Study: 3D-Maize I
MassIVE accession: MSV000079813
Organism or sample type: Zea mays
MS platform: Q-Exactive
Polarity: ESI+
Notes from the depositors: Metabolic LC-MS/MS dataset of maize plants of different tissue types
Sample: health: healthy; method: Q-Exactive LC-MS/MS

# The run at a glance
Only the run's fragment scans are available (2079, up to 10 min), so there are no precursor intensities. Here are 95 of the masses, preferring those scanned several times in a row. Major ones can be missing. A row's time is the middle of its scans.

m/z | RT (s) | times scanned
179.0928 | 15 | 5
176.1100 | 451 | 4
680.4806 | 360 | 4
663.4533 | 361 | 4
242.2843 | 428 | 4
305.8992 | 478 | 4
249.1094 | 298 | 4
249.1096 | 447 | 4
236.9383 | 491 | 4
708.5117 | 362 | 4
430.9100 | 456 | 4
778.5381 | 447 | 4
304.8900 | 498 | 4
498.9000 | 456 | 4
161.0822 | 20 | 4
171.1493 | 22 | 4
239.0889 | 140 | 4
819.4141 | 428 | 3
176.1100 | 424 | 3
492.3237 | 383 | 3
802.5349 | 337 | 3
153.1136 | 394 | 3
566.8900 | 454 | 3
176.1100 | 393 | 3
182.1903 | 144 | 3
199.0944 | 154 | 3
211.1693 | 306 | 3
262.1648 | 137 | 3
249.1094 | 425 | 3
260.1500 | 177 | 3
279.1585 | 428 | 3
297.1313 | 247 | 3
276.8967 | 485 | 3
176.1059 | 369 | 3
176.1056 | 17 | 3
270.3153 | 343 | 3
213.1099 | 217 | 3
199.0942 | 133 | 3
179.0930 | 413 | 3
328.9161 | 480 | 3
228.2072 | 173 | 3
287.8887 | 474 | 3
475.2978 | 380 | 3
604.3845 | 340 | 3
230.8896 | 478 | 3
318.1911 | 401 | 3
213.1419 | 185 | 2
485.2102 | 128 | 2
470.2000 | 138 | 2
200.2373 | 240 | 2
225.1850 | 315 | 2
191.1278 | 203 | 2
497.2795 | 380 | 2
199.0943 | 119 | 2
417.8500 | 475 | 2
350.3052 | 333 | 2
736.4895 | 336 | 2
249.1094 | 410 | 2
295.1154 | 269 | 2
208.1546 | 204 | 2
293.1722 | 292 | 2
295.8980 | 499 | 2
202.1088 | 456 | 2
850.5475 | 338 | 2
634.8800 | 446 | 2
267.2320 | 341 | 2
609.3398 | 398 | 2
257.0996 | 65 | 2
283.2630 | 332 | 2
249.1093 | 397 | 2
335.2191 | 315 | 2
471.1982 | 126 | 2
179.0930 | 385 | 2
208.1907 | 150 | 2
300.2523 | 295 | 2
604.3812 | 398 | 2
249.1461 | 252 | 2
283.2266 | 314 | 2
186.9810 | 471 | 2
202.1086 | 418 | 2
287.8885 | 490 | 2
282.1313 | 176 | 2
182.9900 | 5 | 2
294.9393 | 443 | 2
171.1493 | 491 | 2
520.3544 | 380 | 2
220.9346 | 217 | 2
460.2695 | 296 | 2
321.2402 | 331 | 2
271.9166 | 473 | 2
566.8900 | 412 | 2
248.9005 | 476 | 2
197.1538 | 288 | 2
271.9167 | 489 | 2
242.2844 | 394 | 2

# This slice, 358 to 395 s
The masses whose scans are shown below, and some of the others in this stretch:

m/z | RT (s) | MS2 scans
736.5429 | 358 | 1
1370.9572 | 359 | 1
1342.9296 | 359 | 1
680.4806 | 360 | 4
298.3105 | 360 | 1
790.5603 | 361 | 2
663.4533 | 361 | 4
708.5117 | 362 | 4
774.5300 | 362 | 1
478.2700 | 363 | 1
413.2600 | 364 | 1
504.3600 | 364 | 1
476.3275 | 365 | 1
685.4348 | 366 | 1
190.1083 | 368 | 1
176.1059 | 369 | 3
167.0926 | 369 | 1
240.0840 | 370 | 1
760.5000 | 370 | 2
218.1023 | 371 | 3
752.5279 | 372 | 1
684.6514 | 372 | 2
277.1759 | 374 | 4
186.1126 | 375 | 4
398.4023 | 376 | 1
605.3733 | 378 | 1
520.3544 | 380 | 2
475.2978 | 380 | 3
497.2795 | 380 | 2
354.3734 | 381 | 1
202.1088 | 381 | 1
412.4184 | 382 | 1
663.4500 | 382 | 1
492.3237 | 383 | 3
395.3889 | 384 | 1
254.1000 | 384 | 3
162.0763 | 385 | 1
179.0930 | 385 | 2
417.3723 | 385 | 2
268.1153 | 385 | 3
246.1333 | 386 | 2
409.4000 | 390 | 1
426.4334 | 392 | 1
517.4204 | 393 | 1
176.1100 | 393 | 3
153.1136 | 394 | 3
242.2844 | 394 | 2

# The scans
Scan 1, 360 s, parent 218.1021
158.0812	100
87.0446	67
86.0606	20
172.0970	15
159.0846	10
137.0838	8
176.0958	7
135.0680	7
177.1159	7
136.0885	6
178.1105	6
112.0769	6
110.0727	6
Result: Ion C9H16NO5+, likely [M+H]+ of C9H15NO5; structure open. Estimated probability 0.97. Class: Carboxylic acids and derivatives.
Peak assignments: 86.0606: C4H8NO+ loss of C5H8O4; 87.0446: C4H7O2+ loss of C5H9NO3; 112.0769: C6H10NO+ loss of C3H6O4; 158.0812: C7H12NO3+ loss of C2H4O2; 172.0970: C8H14NO3+ loss of CH2O2

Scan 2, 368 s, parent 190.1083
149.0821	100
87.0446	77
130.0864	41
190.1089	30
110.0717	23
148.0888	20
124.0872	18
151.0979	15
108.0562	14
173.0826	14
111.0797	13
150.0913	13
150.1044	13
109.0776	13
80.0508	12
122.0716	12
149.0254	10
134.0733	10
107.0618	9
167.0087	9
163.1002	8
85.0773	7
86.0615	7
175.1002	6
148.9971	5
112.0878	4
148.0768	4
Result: Ion formula C8H16NO4+; adduct and structure open. Estimated probability 0.91.
Peak assignments: 87.0446: C4H7O2+ loss of C4H9NO2; 130.0864: C6H12NO2+ loss of C2H4O2; 149.0821: C6H13O4+ loss of C2H3N; 151.0979: C6H15O4+ loss of C2HN; 190.1089: precursor

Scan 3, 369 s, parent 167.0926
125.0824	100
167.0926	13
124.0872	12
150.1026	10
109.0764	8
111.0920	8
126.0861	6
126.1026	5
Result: Ion C7H11N4O+, likely [M+H]+ of C7H10N4O; structure open. Estimated probability 0.94. Class: Organonitrogen compounds.
Peak assignments: 109.0764: C6H9N2+ loss of CH2N2O; 111.0920: C6H11N2+ loss of CN2O; 124.0872: C6H10N3+ loss of HNCO; 125.0824: C5H9N4+ loss of C2H2O; 167.0926: precursor
Ranked candidates for C7H10N4O [M+H]+: CC(=O)Nc1nc(C)nc(C)n1 (in silico): 0.06; CC(=O)Nc1nnc(C)c(C)n1 (in silico): 0.05; N-[6-(methylamino)pyrimidin-4-yl]acetamide, CNc1cc(NC(C)=O)ncn1: 0.04; not listed: 0.85

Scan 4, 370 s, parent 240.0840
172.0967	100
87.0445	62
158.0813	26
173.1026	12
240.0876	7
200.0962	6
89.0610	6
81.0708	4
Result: Ion C9H15NNaO5+, likely [M+Na]+ of C9H15NO5; structure open. Estimated probability 0.92. Class: Carboxylic acids and derivatives. This ion alone may not settle the call.
Peak assignments: 81.0708: C6H9+ loss of C3H6NNaO5; 87.0445: C4H7O2+ loss of C5H8NNaO3; 89.0610: C4H9O2+ loss of C5H6NNaO3; 158.0813: C7H12NO3+ loss of C2H3NaO2; 172.0967: C8H14NO3+ loss of CHNaO2; 240.0876: precursor

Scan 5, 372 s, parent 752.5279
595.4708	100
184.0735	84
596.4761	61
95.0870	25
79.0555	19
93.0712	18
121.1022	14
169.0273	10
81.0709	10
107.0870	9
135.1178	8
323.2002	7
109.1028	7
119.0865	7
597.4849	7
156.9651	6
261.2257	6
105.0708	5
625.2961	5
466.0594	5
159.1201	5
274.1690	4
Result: By mass alone: 135.1178 C10H15+, 121.1022 C9H13+, 119.0865 C9H11+, 105.0708 C8H9+, 81.0709 C6H9+.

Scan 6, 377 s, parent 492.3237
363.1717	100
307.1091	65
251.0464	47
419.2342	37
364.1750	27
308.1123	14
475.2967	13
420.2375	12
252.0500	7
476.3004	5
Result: [M+NH4]+ of C28H43O4P; best candidate, uncertain: bis(2,4-ditert-butylphenyl) hydrogen phosphate, CC(C)(C)c1ccc(OP(=O)(O)Oc2ccc(C(C)(C)C)cc2C(C)(C)C)c(C(C)(C)C)c1. Estimated probability 0.64. Class: Organic phosphoric acids and derivatives.
Peak assignments: 307.1091: C16H20O4P+ loss of C12H27N; 363.1717: C20H28O4P+ loss of C8H19N; 419.2342: C24H36O4P+ loss of C4H11N; 475.2967: C28H44O4P+ loss of NH3
Ranked candidates for C28H43O4P [M+NH4]+: bis(2,4-ditert-butylphenyl) hydrogen phosphate, CC(C)(C)c1ccc(OP(=O)(O)Oc2ccc(C(C)(C)C)cc2C(C)(C)C)c(C(C)(C)C)c1: 0.64; bis(2,6-ditert-butylphenyl) hydrogen phosphate, CC(C)(C)c1cccc(C(C)(C)C)c1OP(=O)(O)Oc1c(C(C)(C)C)cccc1C(C)(C)C: 0.04; bis(3,5-ditert-butylphenyl) hydrogen phosphate, CC(C)(C)c1cc(OP(=O)(O)Oc2cc(C(C)(C)C)cc(C(C)(C)C)c2)cc(C(C)(C)C)c1: 0.03; not listed: 0.29

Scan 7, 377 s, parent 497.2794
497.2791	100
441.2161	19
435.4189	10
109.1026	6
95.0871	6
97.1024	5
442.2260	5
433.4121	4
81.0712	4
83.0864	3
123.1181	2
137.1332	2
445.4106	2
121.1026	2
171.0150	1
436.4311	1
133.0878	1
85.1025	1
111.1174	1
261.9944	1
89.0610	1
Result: Appears at about the same time as scan 6, and the two masses fit one molecule, C28H43O4P, as [M+NH4]+ there and [M+Na]+ here. [M+Na]+ of C28H43O4P; best candidate, uncertain: bis(2,4-ditert-butylphenyl) hydrogen phosphate, CC(C)(C)c1ccc(OP(=O)(O)Oc2ccc(C(C)(C)C)cc2C(C)(C)C)c(C(C)(C)C)c1. Estimated probability 0.59. Class: Organic phosphoric acids and derivatives. This ion alone may not settle the call.
Peak assignments: 83.0864: C6H11+; 97.1024: C7H13+; 111.1174: C8H15+; 121.1026: C9H13+; 123.1181: C9H15+; 137.1332: C10H17+; 441.2161: C24H35NaO4P+ loss of C4H8; 442.2260: C24H36NaO4P+•; 497.2791: precursor

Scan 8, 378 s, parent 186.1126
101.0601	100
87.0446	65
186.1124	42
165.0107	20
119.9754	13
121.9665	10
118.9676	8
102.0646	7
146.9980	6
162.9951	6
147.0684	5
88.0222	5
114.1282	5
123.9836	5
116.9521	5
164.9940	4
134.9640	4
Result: Ion formula C9H16NO3+; adduct and structure open. This scan alone may not settle the call. Estimated probability 0.97.
Peak assignments: 87.0446: C4H7O2+ loss of C5H9NO; 101.0601: C5H9O2+ loss of C4H7NO; 114.1282: C7H16N+ loss of C2O3; 186.1124: precursor

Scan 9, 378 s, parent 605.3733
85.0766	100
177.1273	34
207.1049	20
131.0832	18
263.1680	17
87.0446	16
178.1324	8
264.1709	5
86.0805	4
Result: By mass alone: 87.0446 C4H7O2+, 85.0766 C4H9N2+.

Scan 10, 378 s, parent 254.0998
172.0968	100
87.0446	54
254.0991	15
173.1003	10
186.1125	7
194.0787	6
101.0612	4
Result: [M+Na]+ of C10H17NO5; best candidate, uncertain: 2-[acetyl(2-acetyloxyethyl)amino]ethyl acetate, CC(=O)OCCN(CCOC(C)=O)C(C)=O. Estimated probability 0.65. Class: Carboxylic acids and derivatives.
Peak assignments: 87.0446: C4H7O2+ loss of C6H10NNaO3; 172.0968: C8H14NO3+ loss of C2H3NaO2; 186.1125: C9H16NO3+ loss of CHNaO2; 194.0787: C8H13NNaO3+ loss of C2H4O2; 254.0991: precursor
Ranked candidates for C10H17NO5 [M+Na]+: 2-[acetyl(2-acetyloxyethyl)amino]ethyl acetate, CC(=O)OCCN(CCOC(C)=O)C(C)=O: 0.65; not listed: 0.35

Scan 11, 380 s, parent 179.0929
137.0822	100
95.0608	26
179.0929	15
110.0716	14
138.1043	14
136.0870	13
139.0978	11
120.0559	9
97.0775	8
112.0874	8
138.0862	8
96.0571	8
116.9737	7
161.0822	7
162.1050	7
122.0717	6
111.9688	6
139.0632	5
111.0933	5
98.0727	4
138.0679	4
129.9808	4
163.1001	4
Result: Ion C8H11N4O+, likely [M+H]+ of C8H10N4O; structure open. Estimated probability 0.84.
Peak assignments: 95.0608: C5H7N2+ loss of C3H4N2O; 110.0716: C5H8N3+ loss of C3H3NO; 112.0874: C5H10N3+ loss of C3HNO; 120.0559: C6H6N3+ loss of C2H5NO; 122.0717: C6H8N3+ loss of C2H3NO; 136.0870: C7H10N3+ loss of HNCO; 137.0822: C6H9N4+ loss of C2H2O; 161.0822: C8H9N4+ loss of H2O; 179.0929: precursor

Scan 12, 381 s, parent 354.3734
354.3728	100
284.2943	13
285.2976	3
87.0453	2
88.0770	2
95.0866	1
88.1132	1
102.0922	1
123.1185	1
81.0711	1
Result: Best ion formula, uncertain: C23H48NO+. This scan alone may not settle the call.

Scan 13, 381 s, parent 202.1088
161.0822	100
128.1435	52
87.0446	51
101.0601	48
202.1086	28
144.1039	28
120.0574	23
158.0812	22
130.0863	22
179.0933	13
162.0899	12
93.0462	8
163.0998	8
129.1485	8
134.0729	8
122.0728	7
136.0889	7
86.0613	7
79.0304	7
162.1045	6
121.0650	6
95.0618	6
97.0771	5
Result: Ion formula C10H12N5+; adduct and structure open. This scan alone may not settle the call. Some main peaks are unassigned, so the spectrum may be mixed.

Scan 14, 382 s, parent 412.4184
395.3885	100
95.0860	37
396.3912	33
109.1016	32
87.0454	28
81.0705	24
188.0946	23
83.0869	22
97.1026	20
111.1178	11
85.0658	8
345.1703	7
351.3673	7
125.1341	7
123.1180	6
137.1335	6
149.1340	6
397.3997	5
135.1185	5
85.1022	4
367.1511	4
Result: By mass alone: 137.1335 C10H17+, 123.1180 C9H15+, 111.1178 C8H15+, 109.1016 C8H13+, 95.0860 C7H11+, 85.0658 C5H9O+, 81.0705 C6H9+.

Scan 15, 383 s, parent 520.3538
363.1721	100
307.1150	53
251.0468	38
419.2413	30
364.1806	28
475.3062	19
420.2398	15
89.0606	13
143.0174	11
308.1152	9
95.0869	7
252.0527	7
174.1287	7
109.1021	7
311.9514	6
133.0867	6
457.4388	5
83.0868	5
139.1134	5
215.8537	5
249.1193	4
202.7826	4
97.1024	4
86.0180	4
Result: [M+NH4]+ of C30H47O4P; best candidate, uncertain: bis(2,4-ditert-butylphenyl) ethyl phosphate, CCOP(=O)(Oc1ccc(C(C)(C)C)cc1C(C)(C)C)Oc1ccc(C(C)(C)C)cc1C(C)(C)C. Estimated probability 0.64.
Peak assignments: 83.0868: C6H11+; 97.1024: C7H13+; 109.1021: C8H13+; 174.1287: C12H16N+; 251.0468: C12H12O4P+; 363.1721: C20H28O4P+ loss of C10H23N; 364.1806: C20H29O4P+•
Ranked candidates for C30H47O4P [M+NH4]+: bis(2,4-ditert-butylphenyl) ethyl phosphate, CCOP(=O)(Oc1ccc(C(C)(C)C)cc1C(C)(C)C)Oc1ccc(C(C)(C)C)cc1C(C)(C)C: 0.64; not listed: 0.36

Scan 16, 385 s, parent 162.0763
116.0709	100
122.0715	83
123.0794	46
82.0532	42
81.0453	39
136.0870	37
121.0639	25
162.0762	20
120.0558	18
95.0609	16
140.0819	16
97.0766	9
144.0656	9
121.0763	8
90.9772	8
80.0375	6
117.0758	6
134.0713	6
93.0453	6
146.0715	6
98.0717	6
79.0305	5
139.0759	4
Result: Ion C6H12NO4+, likely [M+H]+ of C6H11NO4; structure open. Some main peaks are unassigned, so the spectrum may be mixed.

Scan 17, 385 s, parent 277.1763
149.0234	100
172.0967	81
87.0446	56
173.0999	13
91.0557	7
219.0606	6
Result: Best ion formula, uncertain: C12H25N2O5+. This scan alone may not settle the call. Estimated probability 0.82.
Peak assignments: 87.0446: C4H7O2+ loss of C8H18N2O3; 149.0234: C8H5O3+; 172.0967: C8H14NO3+ loss of C4H11NO2

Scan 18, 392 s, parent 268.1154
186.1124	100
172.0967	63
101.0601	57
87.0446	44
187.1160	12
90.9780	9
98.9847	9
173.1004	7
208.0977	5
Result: Ion C11H19NNaO5+, likely [M+Na]+ of C11H19NO5; structure open. Estimated probability 0.85. Class: Carboxylic acids and derivatives. This ion alone may not settle the call.
Peak assignments: 87.0446: C4H7O2+ loss of C7H12NNaO3; 101.0601: C5H9O2+ loss of C6H10NNaO3; 172.0967: C8H14NO3+ loss of C3H5NaO2; 186.1124: C9H16NO3+ loss of C2H3NaO2; 208.0977: C11H14NO3+

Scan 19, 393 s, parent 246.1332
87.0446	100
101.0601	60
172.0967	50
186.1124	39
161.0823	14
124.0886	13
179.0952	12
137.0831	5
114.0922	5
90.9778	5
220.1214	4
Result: Ion C11H20NO5+, likely [M+H]+ of C11H19NO5; structure open. Estimated probability 0.90. Class: Carboxylic acids and derivatives.
Peak assignments: 87.0446: C4H7O2+ loss of C7H13NO3; 101.0601: C5H9O2+ loss of C6H11NO3; 114.0922: C6H12NO+ loss of C5H8O4; 161.0823: C7H13O4+ loss of C4H7NO; 172.0967: C8H14NO3+ loss of C3H6O2; 179.0952: C10H13NO2+•; 186.1124: C9H16NO3+ loss of C2H4O2
Ranked candidates for C11H19NO5 [M+H]+: CCC(=O)OCCN(CCOC(C)=O)C(C)=O (in silico): 0.14; CCC(=O)N(CCOC(C)=O)CCOC(C)=O (in silico): 0.05; not listed: 0.81

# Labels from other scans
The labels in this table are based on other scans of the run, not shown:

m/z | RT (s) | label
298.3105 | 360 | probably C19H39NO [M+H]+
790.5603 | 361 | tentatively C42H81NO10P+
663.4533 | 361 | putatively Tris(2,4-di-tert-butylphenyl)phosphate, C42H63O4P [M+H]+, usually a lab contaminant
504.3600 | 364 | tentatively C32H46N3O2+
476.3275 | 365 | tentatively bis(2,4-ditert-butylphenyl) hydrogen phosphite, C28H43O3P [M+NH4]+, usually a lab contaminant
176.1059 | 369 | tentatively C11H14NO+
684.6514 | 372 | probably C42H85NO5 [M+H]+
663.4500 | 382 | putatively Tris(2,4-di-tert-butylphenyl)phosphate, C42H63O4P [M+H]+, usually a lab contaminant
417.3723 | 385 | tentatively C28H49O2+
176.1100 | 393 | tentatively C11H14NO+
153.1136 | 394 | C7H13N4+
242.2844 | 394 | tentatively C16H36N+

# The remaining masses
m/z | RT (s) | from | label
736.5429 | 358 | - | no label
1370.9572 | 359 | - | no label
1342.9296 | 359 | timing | probably [2M+NH4]+ of the molecule that gives 663.4533 (putatively Tris(2,4-di-tert-butylphenyl)phosphate), usually a lab contaminant
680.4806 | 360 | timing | probably [M+NH4]+ of the molecule that gives 663.4533 (putatively Tris(2,4-di-tert-butylphenyl)phosphate), usually a lab contaminant
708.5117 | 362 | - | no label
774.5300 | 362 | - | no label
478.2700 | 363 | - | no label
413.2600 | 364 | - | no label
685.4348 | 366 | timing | probably [M+Na]+ of the molecule that gives 663.4533 (putatively Tris(2,4-di-tert-butylphenyl)phosphate), usually a lab contaminant
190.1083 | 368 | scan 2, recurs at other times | C8H16NO4+ (perhaps background, or a peak's tail)
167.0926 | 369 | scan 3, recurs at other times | probably C7H10N4O [M+H]+ (perhaps background, or a peak's tail)
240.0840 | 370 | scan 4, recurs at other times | probably C9H15NO5 [M+Na]+ (perhaps background, or a peak's tail)
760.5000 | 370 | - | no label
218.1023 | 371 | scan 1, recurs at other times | probably C9H15NO5 [M+H]+ (perhaps background, or a peak's tail)
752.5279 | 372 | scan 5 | no label
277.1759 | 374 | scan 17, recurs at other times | tentatively C12H25N2O5+ (perhaps background, or a peak's tail)
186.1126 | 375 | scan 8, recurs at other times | probably C9H16NO3+ (perhaps background, or a peak's tail)
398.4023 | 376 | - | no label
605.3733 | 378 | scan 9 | no label
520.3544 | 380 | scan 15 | tentatively bis(2,4-ditert-butylphenyl) ethyl phosphate, C30H47O4P [M+NH4]+, usually a lab contaminant
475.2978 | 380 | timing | probably [M+H]+ of the molecule that gives 492.3237 (C28H43O4P), usually a lab contaminant
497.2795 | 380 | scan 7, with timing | probably [M+Na]+ of the molecule that gives 492.3237 (C28H43O4P), usually a lab contaminant
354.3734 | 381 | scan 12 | tentatively C23H48NO+
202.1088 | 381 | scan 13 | probably C10H12N5+ (the spectrum may be mixed)
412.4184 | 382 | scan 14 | no label
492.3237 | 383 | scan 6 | tentatively bis(2,4-ditert-butylphenyl) hydrogen phosphate, C28H43O4P [M+NH4]+, usually a lab contaminant
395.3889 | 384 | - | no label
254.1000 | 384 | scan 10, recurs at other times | tentatively 2-[acetyl(2-acetyloxyethyl)amino]ethyl acetate, C10H17NO5 [M+Na]+, usually a lab contaminant (perhaps background, or a peak's tail)
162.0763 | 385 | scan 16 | probably C6H11NO4 [M+H]+ (the spectrum may be mixed)
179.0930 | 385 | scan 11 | probably C8H10N4O [M+H]+
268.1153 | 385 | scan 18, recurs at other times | probably C11H19NO5 [M+Na]+ (perhaps background, or a peak's tail)
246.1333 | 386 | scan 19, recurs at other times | probably C11H19NO5 [M+H]+ (perhaps background, or a peak's tail)
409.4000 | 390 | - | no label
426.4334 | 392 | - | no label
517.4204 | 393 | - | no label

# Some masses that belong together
- At 361 s, 4 masses probably come from one molecule, putatively Tris(2,4-di-tert-butylphenyl)phosphate (C42H63O4P), usually a lab contaminant: 663.4533 [M+H]+, 685.4348 [M+Na]+, 680.4806 [M+NH4]+ and 1342.9296 [2M+NH4]+.
- At 383 s, 3 masses probably come from one molecule, tentatively bis(2,4-ditert-butylphenyl) hydrogen phosphate (C28H43O4P), usually a lab contaminant: 492.3237 [M+NH4]+, 475.2978 [M+H]+ and 497.2795 [M+Na]+.